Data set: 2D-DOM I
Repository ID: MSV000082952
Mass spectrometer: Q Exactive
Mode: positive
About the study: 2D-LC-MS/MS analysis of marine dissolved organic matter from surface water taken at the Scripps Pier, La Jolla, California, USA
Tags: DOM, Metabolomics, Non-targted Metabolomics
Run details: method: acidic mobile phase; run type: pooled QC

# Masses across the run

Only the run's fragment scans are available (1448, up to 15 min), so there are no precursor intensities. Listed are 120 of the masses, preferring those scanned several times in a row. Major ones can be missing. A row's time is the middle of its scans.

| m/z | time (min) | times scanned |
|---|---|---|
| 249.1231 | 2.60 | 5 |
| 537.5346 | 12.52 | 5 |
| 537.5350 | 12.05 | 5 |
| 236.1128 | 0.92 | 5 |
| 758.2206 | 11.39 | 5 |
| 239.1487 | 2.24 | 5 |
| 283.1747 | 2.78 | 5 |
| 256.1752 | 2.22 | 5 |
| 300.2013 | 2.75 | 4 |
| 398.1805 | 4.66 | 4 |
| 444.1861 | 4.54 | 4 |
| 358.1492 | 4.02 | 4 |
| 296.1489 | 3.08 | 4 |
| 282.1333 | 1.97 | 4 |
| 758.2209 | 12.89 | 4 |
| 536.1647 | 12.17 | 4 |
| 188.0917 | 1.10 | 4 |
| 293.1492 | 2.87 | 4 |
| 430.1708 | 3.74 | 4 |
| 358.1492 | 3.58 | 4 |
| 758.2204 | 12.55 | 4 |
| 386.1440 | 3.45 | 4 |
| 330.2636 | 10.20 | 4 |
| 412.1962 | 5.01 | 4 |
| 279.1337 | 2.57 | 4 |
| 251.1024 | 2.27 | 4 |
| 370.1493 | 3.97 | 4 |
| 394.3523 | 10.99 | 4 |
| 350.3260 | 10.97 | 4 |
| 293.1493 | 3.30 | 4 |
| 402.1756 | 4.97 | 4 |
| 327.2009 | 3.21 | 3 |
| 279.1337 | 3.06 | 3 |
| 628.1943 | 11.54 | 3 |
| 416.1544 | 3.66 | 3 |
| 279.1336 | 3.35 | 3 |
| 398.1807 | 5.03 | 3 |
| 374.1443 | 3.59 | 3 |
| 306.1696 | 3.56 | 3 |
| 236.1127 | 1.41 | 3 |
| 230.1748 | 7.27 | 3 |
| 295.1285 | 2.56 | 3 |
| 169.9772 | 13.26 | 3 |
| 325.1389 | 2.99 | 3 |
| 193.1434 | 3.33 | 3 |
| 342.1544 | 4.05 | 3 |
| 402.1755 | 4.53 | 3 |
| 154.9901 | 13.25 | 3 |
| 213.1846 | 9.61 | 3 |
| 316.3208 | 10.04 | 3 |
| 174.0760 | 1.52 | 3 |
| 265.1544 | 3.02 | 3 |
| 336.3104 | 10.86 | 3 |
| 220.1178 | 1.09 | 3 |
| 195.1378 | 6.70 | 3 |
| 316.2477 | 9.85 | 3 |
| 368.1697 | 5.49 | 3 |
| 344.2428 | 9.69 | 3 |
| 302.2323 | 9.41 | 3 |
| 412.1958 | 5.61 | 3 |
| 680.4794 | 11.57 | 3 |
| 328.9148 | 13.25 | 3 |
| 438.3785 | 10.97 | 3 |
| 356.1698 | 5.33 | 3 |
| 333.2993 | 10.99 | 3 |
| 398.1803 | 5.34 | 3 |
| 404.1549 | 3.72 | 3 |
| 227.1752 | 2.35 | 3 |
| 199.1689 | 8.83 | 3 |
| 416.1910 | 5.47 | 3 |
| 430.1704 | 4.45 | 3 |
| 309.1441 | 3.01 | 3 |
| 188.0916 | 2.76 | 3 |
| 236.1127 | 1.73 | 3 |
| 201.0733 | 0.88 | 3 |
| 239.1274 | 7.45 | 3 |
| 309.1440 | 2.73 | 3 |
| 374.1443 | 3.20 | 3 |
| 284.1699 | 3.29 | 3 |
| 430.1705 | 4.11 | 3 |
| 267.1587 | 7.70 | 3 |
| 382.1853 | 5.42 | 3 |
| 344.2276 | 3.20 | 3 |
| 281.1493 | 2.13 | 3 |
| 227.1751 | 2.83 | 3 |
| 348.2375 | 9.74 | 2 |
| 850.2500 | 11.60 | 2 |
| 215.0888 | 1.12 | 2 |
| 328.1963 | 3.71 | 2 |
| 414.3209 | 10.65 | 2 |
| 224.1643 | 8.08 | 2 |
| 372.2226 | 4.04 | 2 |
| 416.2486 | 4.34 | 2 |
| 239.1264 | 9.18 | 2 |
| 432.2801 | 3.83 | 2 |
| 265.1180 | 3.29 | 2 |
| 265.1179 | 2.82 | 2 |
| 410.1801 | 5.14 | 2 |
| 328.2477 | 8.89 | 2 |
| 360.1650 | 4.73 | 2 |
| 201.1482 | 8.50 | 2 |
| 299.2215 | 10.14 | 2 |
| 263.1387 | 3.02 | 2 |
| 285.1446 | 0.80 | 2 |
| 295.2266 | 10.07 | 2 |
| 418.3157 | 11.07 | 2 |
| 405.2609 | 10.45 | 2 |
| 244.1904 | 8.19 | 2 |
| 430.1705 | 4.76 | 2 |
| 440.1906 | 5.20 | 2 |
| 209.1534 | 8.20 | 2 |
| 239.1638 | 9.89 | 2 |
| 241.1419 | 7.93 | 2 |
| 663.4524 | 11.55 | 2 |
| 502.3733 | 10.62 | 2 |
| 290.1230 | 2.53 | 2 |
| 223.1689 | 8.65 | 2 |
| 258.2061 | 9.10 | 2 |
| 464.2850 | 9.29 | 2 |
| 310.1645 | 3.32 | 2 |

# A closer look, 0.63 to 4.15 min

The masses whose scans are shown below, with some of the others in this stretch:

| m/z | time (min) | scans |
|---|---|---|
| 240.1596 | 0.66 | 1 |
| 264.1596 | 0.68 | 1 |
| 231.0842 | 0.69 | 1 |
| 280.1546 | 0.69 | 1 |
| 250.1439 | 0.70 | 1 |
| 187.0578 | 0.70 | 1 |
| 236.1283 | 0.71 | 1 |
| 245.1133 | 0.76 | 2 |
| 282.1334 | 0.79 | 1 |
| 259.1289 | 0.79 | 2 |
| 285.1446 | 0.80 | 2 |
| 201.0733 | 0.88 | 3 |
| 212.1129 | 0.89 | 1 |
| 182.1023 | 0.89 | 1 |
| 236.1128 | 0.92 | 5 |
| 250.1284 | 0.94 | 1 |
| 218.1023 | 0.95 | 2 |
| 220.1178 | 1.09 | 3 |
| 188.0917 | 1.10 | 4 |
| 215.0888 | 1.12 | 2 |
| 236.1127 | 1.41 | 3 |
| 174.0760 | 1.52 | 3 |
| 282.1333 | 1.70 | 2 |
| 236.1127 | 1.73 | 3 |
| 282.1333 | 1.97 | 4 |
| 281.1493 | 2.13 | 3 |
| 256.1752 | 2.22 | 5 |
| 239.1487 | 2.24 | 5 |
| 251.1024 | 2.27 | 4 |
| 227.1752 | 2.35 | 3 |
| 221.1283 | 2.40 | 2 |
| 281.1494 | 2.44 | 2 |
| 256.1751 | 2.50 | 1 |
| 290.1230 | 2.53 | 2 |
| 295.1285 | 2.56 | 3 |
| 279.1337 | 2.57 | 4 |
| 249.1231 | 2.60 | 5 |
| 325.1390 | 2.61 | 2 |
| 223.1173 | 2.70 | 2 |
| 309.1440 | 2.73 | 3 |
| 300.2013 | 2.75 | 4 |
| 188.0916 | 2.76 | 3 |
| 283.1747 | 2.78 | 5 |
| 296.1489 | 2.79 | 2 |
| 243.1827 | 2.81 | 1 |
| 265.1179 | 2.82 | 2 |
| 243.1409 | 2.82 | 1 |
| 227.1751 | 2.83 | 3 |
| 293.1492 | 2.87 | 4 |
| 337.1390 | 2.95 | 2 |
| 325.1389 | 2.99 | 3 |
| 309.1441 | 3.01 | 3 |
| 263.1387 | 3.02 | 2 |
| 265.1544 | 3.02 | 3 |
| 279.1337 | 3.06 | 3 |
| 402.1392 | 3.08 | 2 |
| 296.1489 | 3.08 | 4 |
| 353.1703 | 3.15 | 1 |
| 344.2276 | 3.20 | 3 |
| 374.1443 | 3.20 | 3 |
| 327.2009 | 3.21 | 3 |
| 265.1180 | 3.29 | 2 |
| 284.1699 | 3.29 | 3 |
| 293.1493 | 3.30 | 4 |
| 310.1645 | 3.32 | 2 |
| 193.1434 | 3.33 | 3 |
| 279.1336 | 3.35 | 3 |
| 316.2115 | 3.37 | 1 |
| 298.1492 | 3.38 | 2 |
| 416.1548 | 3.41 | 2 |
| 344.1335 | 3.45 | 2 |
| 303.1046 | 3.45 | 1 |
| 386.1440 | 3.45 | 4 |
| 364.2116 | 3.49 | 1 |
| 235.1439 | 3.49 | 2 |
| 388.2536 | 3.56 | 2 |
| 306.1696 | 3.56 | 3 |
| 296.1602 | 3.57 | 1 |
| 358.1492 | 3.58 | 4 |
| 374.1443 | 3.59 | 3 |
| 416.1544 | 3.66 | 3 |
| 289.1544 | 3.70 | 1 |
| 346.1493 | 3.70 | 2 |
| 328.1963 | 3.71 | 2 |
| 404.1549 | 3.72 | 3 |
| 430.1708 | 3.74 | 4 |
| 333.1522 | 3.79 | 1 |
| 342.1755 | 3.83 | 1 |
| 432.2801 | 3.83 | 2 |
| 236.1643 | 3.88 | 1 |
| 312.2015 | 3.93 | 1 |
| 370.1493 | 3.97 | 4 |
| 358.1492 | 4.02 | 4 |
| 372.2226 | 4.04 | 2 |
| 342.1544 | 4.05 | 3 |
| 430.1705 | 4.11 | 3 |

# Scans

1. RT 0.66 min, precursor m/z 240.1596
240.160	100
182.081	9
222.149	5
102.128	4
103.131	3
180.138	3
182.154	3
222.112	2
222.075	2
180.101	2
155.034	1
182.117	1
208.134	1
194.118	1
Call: Composition C13H22NO3+; not identified further.
Assigned peaks:
  240.160 = C13H22NO3+ precursor
  222.149 = C13H20NO2+ (loss of H2O)
  208.134 = C12H18NO2+ (loss of CH4O)
  194.118 = C11H16NO2+ (loss of C2H6O)
  182.154 = C11H20NO+ (loss of C2H2O2)
  182.081 = C9H12NO3+ (loss of C4H10)
  180.138 = C11H18NO+ (loss of C2H4O2)
  180.101 = C10H14NO2+ (loss of C3H8O)
  102.128 = C6H16N+

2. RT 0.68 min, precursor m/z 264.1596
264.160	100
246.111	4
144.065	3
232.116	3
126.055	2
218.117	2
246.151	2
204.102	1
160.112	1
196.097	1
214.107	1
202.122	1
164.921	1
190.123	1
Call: Best ion formula, uncertain: C15H22NO3+. A better scan would help confirm this.
Assigned peaks:
  264.160 = C15H22NO3+ precursor
  218.117 = C13H16NO2+ (loss of C2H6O)
  204.102 = C12H14NO2+ (loss of C3H8O)
  202.122 = C13H16NO+ (loss of C2H6O2)
  196.097 = C10H14NO3+ (loss of C5H8)
  190.123 = C12H16NO+ (loss of C3H6O2)
  160.112 = C11H14N+
  144.065 = C6H10NO3+
  126.055 = C6H8NO2+

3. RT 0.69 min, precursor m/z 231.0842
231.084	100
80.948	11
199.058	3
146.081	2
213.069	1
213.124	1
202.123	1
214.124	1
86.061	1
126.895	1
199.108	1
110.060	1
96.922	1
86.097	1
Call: Best ion formula, uncertain: C8H16NaO6+. The call may need more than this one scan.

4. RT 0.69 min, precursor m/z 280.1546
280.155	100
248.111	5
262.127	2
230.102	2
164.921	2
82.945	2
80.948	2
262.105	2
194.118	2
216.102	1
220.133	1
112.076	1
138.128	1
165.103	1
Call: Mass differences fit C2H4O2 to 220.133. Small ions: 138.128 C9H16N+, 112.076 C6H10NO+.

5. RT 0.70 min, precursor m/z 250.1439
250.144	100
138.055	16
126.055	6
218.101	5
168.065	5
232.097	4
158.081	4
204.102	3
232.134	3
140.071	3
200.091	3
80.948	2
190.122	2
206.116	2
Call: Composition C14H20NO3+; not identified further.
Assigned peaks:
  250.144 = C14H20NO3+ precursor
  232.134 = C14H18NO2+ (loss of H2O)
  204.102 = C12H14NO2+ (loss of C2H6O)
  190.122 = C12H16NO+ (loss of C2H4O2)
  168.065 = C8H10NO3+ (loss of C6H10)
  158.081 = C7H12NO3+ (loss of C7H8)
  140.071 = C7H10NO2+
  138.055 = C7H8NO2+
  126.055 = C6H8NO2+

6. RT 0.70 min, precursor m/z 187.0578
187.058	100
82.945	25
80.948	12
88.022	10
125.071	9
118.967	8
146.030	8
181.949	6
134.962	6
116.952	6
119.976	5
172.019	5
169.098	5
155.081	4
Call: Best ion formula, uncertain: C6H12NaO5+. A better scan would help confirm this.

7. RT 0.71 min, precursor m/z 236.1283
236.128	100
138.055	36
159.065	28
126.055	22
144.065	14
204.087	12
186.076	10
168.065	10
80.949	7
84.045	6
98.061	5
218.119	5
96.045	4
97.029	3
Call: Composition C13H18NO3+; not identified further.
Assigned peaks:
  236.128 = C13H18NO3+ precursor
  168.065 = C8H10NO3+ (loss of C5H8)
  144.065 = C6H10NO3+ (loss of C7H8)
  138.055 = C7H8NO2+ (loss of C6H10O)
  126.055 = C6H8NO2+
  98.061 = C5H8NO+
  97.029 = C5H5O2+
  96.045 = C5H6NO+
  84.045 = C4H6NO+

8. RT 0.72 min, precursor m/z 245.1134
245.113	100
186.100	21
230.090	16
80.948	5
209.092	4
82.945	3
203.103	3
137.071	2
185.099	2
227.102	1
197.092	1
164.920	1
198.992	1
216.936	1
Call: [M+H]+ of C10H16N2O5, probably Palythine, COC1=C(NCC(=O)O)CC(O)(CO)CC1=N.
Assigned peaks:
  245.113 = C10H17N2O5+ precursor
  230.090 = C9H14N2O5+•
  209.092 = C10H13N2O3+ (loss of 2 H2O)
  203.103 = C8H15N2O4+ (loss of C2H2O)
  197.092 = C9H13N2O3+ (loss of CH4O2)
  137.071 = C7H9N2O+
Structure candidates for C10H16N2O5 [M+H]+, most likely first:
  Palythine, COC1=C(NCC(=O)O)CC(O)(CO)CC1=N 0.76
  something else 0.24

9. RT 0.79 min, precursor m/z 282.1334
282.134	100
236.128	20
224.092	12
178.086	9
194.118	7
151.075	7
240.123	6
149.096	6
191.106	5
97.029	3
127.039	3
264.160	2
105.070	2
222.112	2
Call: Likely formula C14H19NO5 ([M+H]+, ion C14H20NO5+).
Assigned peaks:
  282.134 = C14H20NO5+ precursor
  240.123 = C12H18NO4+ (loss of C2H2O)
  236.128 = C13H18NO3+ (loss of CH2O2)
  224.092 = C11H14NO4+ (loss of C3H6O)
  222.112 = C12H16NO3+ (loss of C2H4O2)
  194.118 = C11H16NO2+ (loss of C3H4O3)
  191.106 = C12H15O2+ (loss of C2H5NO3)
  178.086 = C10H12NO2+
  151.075 = C9H11O2+
  149.096 = C10H13O+
  127.039 = C6H7O3+
  105.070 = C8H9+
  97.029 = C5H5O2+

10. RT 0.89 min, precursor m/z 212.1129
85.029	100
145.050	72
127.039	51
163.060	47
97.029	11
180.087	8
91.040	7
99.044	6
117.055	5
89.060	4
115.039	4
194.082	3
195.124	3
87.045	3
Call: [M+NH4]+ of C7H14O6; a weak lead is Methyl beta-galactoside, COC1OC(CO)C(O)C(O)C1O or something close to it.
Assigned peaks:
  180.087 = C6H14NO5+ (loss of CH4O)
  163.060 = C6H11O5+
  145.050 = C6H9O4+
  127.039 = C6H7O3+
  117.055 = C5H9O3+
  99.044 = C5H7O2+
  97.029 = C5H5O2+
  91.040 = C3H7O3+
  89.060 = C4H9O2+
  85.029 = C4H5O2+

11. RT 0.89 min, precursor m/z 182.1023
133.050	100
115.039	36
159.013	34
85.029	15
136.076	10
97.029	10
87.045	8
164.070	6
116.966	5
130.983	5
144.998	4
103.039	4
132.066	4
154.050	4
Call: Likely formula C6H12O5 ([M+NH4]+, ion C6H16NO5+). A better scan would help confirm this.
Assigned peaks:
  133.050 = C5H9O4+
  115.039 = C5H7O3+
  103.039 = C4H7O3+
  97.029 = C5H5O2+
  87.045 = C4H7O2+
  85.029 = C4H5O2+

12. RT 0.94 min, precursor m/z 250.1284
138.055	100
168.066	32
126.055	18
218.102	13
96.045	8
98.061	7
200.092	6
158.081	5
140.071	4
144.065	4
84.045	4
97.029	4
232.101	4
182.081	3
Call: [M+H]+ of C10H19NO6; a weak lead is COC1OC(CO)C(OC)C(O)C1NC(C)=O or something close to it.
Assigned peaks:
  218.102 = C9H16NO5+ (loss of CH4O)
  200.092 = C9H14NO4+
  168.066 = C8H10NO3+
  158.081 = C7H12NO3+ (loss of C3H8O3)
  144.065 = C6H10NO3+
  140.071 = C7H10NO2+
  138.055 = C7H8NO2+
  126.055 = C6H8NO2+
  98.061 = C5H8NO+
  96.045 = C5H6NO+

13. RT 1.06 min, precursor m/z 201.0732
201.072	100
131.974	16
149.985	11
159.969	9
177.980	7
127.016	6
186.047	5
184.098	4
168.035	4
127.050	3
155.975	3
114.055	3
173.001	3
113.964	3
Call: Best ion formula, uncertain: C7H14NaO5+. Another ion of the same compound would help confirm this.

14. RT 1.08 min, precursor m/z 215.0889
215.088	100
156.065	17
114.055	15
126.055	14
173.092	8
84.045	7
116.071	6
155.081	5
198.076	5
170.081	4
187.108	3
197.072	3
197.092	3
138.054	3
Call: Best ion formula, uncertain: C8H16NaO5+. A better scan would help confirm this.

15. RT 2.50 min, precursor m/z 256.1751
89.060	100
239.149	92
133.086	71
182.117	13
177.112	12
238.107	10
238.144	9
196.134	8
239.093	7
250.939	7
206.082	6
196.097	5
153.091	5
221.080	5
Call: [M+NH4]+ of C10H22O6, probably pentaethylene glycol, OCCOCCOCCOCCOCCO.
Assigned peaks:
  239.149 = C10H23O6+ (loss of NH3)
  177.112 = C8H17O4+
  153.091 = C9H13O2+
  133.086 = C6H13O3+
  89.060 = C4H9O2+
Structure candidates for C10H22O6 [M+NH4]+, most likely first:
  pentaethylene glycol, OCCOCCOCCOCCOCCO 0.88
  something else 0.12

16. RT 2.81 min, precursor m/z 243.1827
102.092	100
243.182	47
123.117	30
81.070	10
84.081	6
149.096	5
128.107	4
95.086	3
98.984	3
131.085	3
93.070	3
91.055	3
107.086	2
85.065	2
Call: Small ions: 123.117 C9H15+, 102.092 C5H12NO+, 84.081 C5H10N+, 81.070 C6H9+.

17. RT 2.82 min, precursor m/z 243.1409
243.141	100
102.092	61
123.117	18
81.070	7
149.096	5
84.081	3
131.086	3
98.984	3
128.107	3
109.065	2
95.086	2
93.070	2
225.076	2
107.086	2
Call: Small ions: 123.117 C9H15+, 81.070 C6H9+.

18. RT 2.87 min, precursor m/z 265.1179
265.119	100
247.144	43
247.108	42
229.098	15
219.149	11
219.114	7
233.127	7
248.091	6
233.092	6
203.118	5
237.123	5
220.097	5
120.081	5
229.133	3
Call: Composition C13H17N2O4+; not identified further.
Assigned peaks:
  265.119 = C13H17N2O4+ precursor
  248.091 = C13H14NO4+ (loss of NH3)
  247.108 = C13H15N2O3+ (loss of H2O)
  237.123 = C12H17N2O3+ (loss of CO)
  233.092 = C12H13N2O3+ (loss of CH4O)
  229.098 = C13H13N2O2+ (loss of 2 H2O)
  220.097 = C12H14NO3+ (loss of CH3NO)
  219.114 = C12H15N2O2+ (loss of CH2O2)
  203.118 = C12H15N2O+ (loss of CH2O3)
  120.081 = C8H10N+

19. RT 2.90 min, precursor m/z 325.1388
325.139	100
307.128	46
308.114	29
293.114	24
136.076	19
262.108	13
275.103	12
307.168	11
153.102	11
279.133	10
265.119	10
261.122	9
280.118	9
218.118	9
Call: Composition C15H21N2O6+; not identified further. A better scan would help confirm this.
Assigned peaks:
  325.139 = C15H21N2O6+ precursor
  308.114 = C15H18NO6+ (loss of NH3)
  307.128 = C15H19N2O5+ (loss of H2O)
  293.114 = C14H17N2O5+ (loss of CH4O)
  280.118 = C14H18NO5+ (loss of CH3NO)
  275.103 = C14H15N2O4+
  265.119 = C13H17N2O4+ (loss of C2H4O2)
  262.108 = C14H16NO4+ (loss of CH5NO2)
  218.118 = C13H16NO2+
  153.102 = C8H13N2O+
  136.076 = C8H10NO+

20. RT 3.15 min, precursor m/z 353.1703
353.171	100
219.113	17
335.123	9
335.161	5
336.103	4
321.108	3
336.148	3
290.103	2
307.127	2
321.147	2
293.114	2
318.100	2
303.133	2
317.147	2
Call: Mass differences fit H2O to 335.161.

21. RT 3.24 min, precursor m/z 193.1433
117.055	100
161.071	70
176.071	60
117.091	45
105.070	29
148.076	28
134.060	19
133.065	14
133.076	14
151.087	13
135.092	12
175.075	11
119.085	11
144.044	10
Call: Likely formula C9H20O4 ([M+H]+, ion C9H21O4+).

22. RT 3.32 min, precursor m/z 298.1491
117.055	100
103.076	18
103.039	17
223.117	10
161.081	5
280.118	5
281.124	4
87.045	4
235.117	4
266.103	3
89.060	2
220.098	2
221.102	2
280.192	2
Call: Tentatively COC(=O)COCCOCCOCCOCC(=O)O (C11H20O8, [M+NH4]+). Likely class: Carboxylic acids and derivatives.
Assigned peaks:
  281.124 = C11H21O8+ (loss of NH3)
  223.117 = C9H19O6+ (loss of C2H5NO2)
  161.081 = C7H13O4+
  117.055 = C5H9O3+
  103.076 = C5H11O2+
  103.039 = C4H7O3+
  87.045 = C4H7O2+
Structure candidates for C11H20O8 [M+NH4]+, most likely first:
  COC(=O)COCCOCCOCCOCC(=O)O 0.56
  something else 0.44

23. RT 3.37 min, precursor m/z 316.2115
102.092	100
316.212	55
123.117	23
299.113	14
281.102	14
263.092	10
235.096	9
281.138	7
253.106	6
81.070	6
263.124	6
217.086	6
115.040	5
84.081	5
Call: Likely formula C16H29NO5 ([M+H]+, ion C16H30NO5+).
Assigned peaks:
  316.212 = C16H30NO5+ precursor
  123.117 = C9H15+
  115.040 = C5H7O3+
  102.092 = C5H12NO+
  84.081 = C5H10N+
  81.070 = C6H9+

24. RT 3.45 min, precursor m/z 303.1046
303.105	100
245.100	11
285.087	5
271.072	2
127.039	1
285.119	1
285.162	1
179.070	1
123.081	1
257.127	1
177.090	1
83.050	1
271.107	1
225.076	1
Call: Appears at about the same time as scan 22, and together they fit one molecule, C11H20O8, as [M+NH4]+ there and [M+Na]+ here. The ion is then C11H20NaO8+.
Assigned peaks:
  303.105 = C11H20NaO8+ precursor
  245.100 = C9H18NaO6+ (loss of C2H2O2)
  225.076 = C11H13O5+
  179.070 = C10H11O3+
  127.039 = C6H7O3+
  123.081 = C8H11O+
  83.050 = C5H7O+
Structure candidates for C11H20O8 [M+Na]+, most likely first:
  COC(=O)COCCOCCOCCOCC(=O)O 0.11
  something else 0.89

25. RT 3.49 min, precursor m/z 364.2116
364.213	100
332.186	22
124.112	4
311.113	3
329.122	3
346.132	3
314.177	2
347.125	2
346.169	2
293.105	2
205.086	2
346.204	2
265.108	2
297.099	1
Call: Likely formula C20H29NO5 ([M+H]+, ion C20H30NO5+).
Assigned peaks:
  364.213 = C20H30NO5+ precursor
  332.186 = C19H26NO4+ (loss of CH4O)
  314.177 = C19H24NO3+
  265.108 = C14H17O5+ (loss of C6H13N)
  205.086 = C12H13O3+
  124.112 = C8H14N+

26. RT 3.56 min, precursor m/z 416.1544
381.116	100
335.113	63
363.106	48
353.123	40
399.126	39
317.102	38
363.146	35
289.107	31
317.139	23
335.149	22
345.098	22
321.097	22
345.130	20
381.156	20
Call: Likely formula C18H22O10 ([M+NH4]+, ion C18H26NO10+).
Assigned peaks:
  363.106 = C18H19O8+ (loss of 2 H2O + NH3)
  353.123 = C17H21O8+ (loss of CH5NO2)
  345.098 = C18H17O7+
  335.113 = C17H19O7+
  321.097 = C16H17O7+
  317.102 = C17H17O6+
  289.107 = C16H17O5+

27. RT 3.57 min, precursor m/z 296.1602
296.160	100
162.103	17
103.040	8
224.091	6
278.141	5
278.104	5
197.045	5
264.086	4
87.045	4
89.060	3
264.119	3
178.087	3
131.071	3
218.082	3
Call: Ranked ion formulas (unconfirmed): C14H22N3O4+ 0.89. If right, neutral C14H21N3O4, [M+H]+. Assuming C14H22N3O4+: assigned product ions: 224.091 C11H14NO4+, 218.082 C12H12NO3+, 178.087 C10H12NO2+, 162.103 C9H12N3+, 131.071 C6H11O3+, 103.040 C4H7O3+, 87.045 C4H7O2+.

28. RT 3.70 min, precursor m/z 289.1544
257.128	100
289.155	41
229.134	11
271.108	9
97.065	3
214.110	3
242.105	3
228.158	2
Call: Tentatively COC(=O)c1ccc(C)cc1C1=NC(C)(C(C)C)C(=O)N1 (C16H20N2O3, [M+H]+).
Assigned peaks:
  289.155 = C16H21N2O3+ precursor
  257.128 = C15H17N2O2+ (loss of CH4O)
  229.134 = C14H17N2O+ (loss of C2H4O2)
Structure candidates for C16H20N2O3 [M+H]+, most likely first:
  COC(=O)c1ccc(C)cc1C1=NC(C)(C(C)C)C(=O)N1 0.62
  Imazamethabenz methyl (meta), COC(=O)c1cc(C)ccc1C1=NC(C)(C(C)C)C(=O)N1 0.16
  Rollipyrrole, C=CC1=C(C)C(=O)NC1(C=C1NC(=O)C(CC)=C1C)OC 0.06
  CCC1=C(C)C(=O)NC1=Cc1[nH]c(C)c(C(=O)OC)c1C 0.04
  something else 0.12

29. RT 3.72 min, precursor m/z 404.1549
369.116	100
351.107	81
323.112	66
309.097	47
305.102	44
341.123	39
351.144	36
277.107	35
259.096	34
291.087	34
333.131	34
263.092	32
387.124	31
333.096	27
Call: Likely formula C17H22O10 ([M+NH4]+, ion C17H26NO10+).
Assigned peaks:
  351.107 = C17H19O8+ (loss of 2 H2O + NH3)
  341.123 = C16H21O8+ (loss of CH5NO2)
  333.096 = C17H17O7+
  323.112 = C16H19O7+
  309.097 = C15H17O7+
  305.102 = C16H17O6+
  291.087 = C15H15O6+
  277.107 = C15H17O5+
  263.092 = C14H15O5+
  259.096 = C15H15O4+

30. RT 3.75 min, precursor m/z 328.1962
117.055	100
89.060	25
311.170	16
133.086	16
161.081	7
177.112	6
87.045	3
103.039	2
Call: [M+NH4]+ of C13H26O8, probably COC(=O)COCCOCCOCCOCCOCCO.
Assigned peaks:
  311.170 = C13H27O8+ (loss of NH3)
  177.112 = C8H17O4+
  161.081 = C7H13O4+
  133.086 = C6H13O3+
  117.055 = C5H9O3+
  89.060 = C4H9O2+
Structure candidates for C13H26O8 [M+NH4]+, most likely first:
  COC(=O)COCCOCCOCCOCCOCCO 0.73
  something else 0.27

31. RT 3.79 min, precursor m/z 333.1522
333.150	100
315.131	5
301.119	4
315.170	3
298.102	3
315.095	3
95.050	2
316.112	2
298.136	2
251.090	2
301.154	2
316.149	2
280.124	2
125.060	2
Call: Comes out with scan 30, and the two masses fit one molecule, C13H26O8, as [M+NH4]+ there and [M+Na]+ here. From this scan alone: Small ions: 125.060 C7H9O2+, 95.050 C6H7O+.

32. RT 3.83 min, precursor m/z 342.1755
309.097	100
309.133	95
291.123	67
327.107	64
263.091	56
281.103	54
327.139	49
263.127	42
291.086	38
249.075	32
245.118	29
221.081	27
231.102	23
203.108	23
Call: Composition C13H28NO9+; not identified further. A better scan would help confirm this. Much of the strong signal is not assigned to this ion.

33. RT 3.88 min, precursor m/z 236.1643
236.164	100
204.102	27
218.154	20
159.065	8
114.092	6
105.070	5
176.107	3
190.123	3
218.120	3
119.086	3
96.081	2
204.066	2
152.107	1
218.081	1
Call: Composition C14H22NO2+; not identified further.
Assigned peaks:
  236.164 = C14H22NO2+ precursor
  218.154 = C14H20NO+ (loss of H2O)
  190.123 = C12H16NO+ (loss of C2H6O)
  176.107 = C11H14NO+ (loss of C3H8O)
  152.107 = C9H14NO+ (loss of C5H8O)
  119.086 = C9H11+
  114.092 = C6H12NO+
  105.070 = C8H9+
  96.081 = C6H10N+

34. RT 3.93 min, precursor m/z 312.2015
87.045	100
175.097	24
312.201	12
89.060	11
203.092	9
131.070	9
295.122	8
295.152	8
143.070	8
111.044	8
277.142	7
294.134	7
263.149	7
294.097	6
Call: Likely formula C13H26O7 ([M+NH4]+, ion C13H30NO7+).
Assigned peaks:
  312.201 = C13H30NO7+ precursor
  263.149 = C12H23O6+
  143.070 = C7H11O3+
  131.070 = C6H11O3+
  111.044 = C6H7O2+
  89.060 = C4H9O2+
  87.045 = C4H7O2+

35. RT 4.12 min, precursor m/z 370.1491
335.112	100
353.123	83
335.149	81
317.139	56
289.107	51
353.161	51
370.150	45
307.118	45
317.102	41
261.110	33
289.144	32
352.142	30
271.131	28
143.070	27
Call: Likely formula C17H20O8 ([M+NH4]+, ion C17H24NO8+).
Assigned peaks:
  370.150 = C17H24NO8+ precursor
  353.123 = C17H21O8+ (loss of NH3)
  335.112 = C17H19O7+ (loss of H2O + NH3)
  317.102 = C17H17O6+ (loss of 2 H2O + NH3)
  307.118 = C16H19O6+ (loss of CH5NO2)
  289.107 = C16H17O5+
  143.070 = C7H11O3+

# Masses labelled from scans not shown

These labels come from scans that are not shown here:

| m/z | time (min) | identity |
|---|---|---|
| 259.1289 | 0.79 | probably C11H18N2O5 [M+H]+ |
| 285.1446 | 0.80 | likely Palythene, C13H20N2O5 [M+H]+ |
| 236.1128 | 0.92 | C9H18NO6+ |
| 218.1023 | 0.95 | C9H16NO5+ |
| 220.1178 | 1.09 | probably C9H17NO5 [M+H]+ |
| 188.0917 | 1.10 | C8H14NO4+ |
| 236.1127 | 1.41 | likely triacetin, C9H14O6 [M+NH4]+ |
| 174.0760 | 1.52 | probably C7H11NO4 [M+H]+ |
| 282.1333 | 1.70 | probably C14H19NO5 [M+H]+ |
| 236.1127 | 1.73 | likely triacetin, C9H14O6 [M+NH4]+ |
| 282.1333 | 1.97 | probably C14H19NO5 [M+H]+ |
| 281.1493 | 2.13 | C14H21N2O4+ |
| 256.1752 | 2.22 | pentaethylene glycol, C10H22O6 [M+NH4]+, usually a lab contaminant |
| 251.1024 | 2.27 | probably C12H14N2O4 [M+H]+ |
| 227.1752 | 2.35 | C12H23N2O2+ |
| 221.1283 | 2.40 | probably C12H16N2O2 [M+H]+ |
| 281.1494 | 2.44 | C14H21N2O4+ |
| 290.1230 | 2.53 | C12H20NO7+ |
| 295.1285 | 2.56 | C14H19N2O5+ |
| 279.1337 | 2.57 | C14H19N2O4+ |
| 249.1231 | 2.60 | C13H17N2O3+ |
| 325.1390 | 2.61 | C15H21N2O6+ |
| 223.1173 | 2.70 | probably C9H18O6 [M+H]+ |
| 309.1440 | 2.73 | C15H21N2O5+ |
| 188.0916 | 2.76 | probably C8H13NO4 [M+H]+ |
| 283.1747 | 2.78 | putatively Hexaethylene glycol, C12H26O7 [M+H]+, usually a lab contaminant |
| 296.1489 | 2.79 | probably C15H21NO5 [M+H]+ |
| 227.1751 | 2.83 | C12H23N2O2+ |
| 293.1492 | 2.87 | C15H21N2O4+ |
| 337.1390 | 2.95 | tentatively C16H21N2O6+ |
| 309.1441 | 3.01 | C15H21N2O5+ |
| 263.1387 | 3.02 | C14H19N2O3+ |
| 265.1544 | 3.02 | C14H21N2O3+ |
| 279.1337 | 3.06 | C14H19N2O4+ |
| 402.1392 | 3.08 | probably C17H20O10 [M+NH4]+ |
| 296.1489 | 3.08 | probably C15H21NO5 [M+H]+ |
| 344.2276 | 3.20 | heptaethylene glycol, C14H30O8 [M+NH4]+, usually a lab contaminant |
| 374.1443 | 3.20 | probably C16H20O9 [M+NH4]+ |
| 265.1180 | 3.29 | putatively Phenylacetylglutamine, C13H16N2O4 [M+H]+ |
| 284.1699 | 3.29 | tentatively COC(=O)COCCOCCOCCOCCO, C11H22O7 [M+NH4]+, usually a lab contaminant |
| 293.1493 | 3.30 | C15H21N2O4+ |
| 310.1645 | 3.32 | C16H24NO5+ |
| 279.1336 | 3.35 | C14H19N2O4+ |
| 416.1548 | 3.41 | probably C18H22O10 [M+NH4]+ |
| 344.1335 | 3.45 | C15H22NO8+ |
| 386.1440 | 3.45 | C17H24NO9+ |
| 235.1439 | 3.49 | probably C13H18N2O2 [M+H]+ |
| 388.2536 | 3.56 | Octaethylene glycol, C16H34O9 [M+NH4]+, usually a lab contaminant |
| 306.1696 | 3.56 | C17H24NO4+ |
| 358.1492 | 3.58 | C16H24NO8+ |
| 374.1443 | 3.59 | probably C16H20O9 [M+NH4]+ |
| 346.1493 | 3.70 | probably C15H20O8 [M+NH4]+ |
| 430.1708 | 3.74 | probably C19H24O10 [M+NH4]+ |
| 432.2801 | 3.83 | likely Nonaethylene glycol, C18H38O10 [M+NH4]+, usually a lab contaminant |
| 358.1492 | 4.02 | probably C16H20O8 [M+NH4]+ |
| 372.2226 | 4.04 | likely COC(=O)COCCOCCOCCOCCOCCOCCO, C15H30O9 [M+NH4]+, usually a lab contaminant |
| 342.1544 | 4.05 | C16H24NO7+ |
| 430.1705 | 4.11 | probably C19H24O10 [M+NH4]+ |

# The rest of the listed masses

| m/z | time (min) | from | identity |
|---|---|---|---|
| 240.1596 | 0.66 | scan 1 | C13H22NO3+ |
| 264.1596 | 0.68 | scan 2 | tentatively C15H22NO3+ |
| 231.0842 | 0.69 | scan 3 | tentatively C8H16NaO6+ |
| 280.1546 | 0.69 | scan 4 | no label |
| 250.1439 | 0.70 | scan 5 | C14H20NO3+ |
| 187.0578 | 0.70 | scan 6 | tentatively C6H12NaO5+ |
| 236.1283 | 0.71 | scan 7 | C13H18NO3+ |
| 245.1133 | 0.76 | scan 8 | likely Palythine, C10H16N2O5 [M+H]+ |
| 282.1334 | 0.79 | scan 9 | probably C14H19NO5 [M+H]+ |
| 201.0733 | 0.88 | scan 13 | tentatively C7H14NaO5+ |
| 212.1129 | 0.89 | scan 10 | tentatively Methyl beta-galactoside or an isomer, C7H14O6 [M+NH4]+ |
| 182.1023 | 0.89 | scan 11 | probably C6H12O5 [M+NH4]+ |
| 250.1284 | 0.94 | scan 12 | tentatively COC1OC(CO)C(OC)C(O)C1NC(C)=O or an isomer, C10H19NO6 [M+H]+ |
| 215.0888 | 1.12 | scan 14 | tentatively C8H16NaO5+ |
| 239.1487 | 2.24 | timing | probably [M+H]+ of the molecule that gives 256.1752 (pentaethylene glycol), usually a lab contaminant |
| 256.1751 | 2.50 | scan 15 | likely pentaethylene glycol, C10H22O6 [M+NH4]+, usually a lab contaminant |
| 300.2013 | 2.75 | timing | probably [M+NH4]+ of the molecule that gives 283.1747 (putatively Hexaethylene glycol), usually a lab contaminant |
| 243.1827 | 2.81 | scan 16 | no label |
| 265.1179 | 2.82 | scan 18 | C13H17N2O4+ |
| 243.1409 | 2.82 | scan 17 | no label |
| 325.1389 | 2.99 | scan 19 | probably C15H21N2O6+ |
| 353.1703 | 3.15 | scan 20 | no label |
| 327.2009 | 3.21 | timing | probably [M+H]+ of the molecule that gives 344.2276 (heptaethylene glycol), usually a lab contaminant |
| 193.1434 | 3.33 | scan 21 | probably C9H20O4 [M+H]+ |
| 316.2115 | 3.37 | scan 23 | probably C16H29NO5 [M+H]+ |
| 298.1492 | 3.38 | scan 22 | tentatively COC(=O)COCCOCCOCCOCC(=O)O, C11H20O8 [M+NH4]+, usually a lab contaminant |
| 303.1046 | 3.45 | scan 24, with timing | probably [M+Na]+ of the molecule that gives 298.1492 (tentatively COC(=O)COCCOCCOCCOCC(=O)O), usually a lab contaminant |
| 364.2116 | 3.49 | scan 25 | probably C20H29NO5 [M+H]+ |
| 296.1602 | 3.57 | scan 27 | no label |
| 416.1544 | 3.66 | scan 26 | probably C18H22O10 [M+NH4]+ |
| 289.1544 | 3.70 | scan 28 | tentatively COC(=O)c1ccc(C)cc1C1=NC(C)(C(C)C)C(=O)N1, C16H20N2O3 [M+H]+ |
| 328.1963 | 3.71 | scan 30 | likely COC(=O)COCCOCCOCCOCCOCCO, C13H26O8 [M+NH4]+, usually a lab contaminant |
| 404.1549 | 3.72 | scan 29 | probably C17H22O10 [M+NH4]+ |
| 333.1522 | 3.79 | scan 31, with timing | probably [M+Na]+ of the molecule that gives 328.1963 (likely COC(=O)COCCOCCOCCOCCOCCO), usually a lab contaminant |
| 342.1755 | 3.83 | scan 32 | probably C13H28NO9+ (the spectrum may be mixed) |
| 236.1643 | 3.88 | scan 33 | C14H22NO2+ |
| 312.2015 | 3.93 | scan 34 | probably C13H26O7 [M+NH4]+ |
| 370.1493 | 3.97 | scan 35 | probably C17H20O8 [M+NH4]+ |

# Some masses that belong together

- At 2.22 min, 2 masses probably come from one molecule, pentaethylene glycol (C10H22O6), usually a lab contaminant: 256.1752 [M+NH4]+ and 239.1487 [M+H]+.
- At 2.78 min, 2 masses probably come from one molecule, putatively Hexaethylene glycol (C12H26O7), usually a lab contaminant: 283.1747 [M+H]+ and 300.2013 [M+NH4]+.
- At 3.20 min, 2 masses probably come from one molecule, heptaethylene glycol (C14H30O8), usually a lab contaminant: 344.2276 [M+NH4]+ and 327.2009 [M+H]+.
- At 3.38 min, 2 masses probably come from one molecule, tentatively COC(=O)COCCOCCOCCOCC(=O)O (C11H20O8), usually a lab contaminant: 298.1492 [M+NH4]+ and 303.1046 [M+Na]+.
- At 3.71 min, 2 masses probably come from one molecule, likely COC(=O)COCCOCCOCCOCCOCCO (C13H26O8), usually a lab contaminant: 328.1963 [M+NH4]+ and 333.1522 [M+Na]+.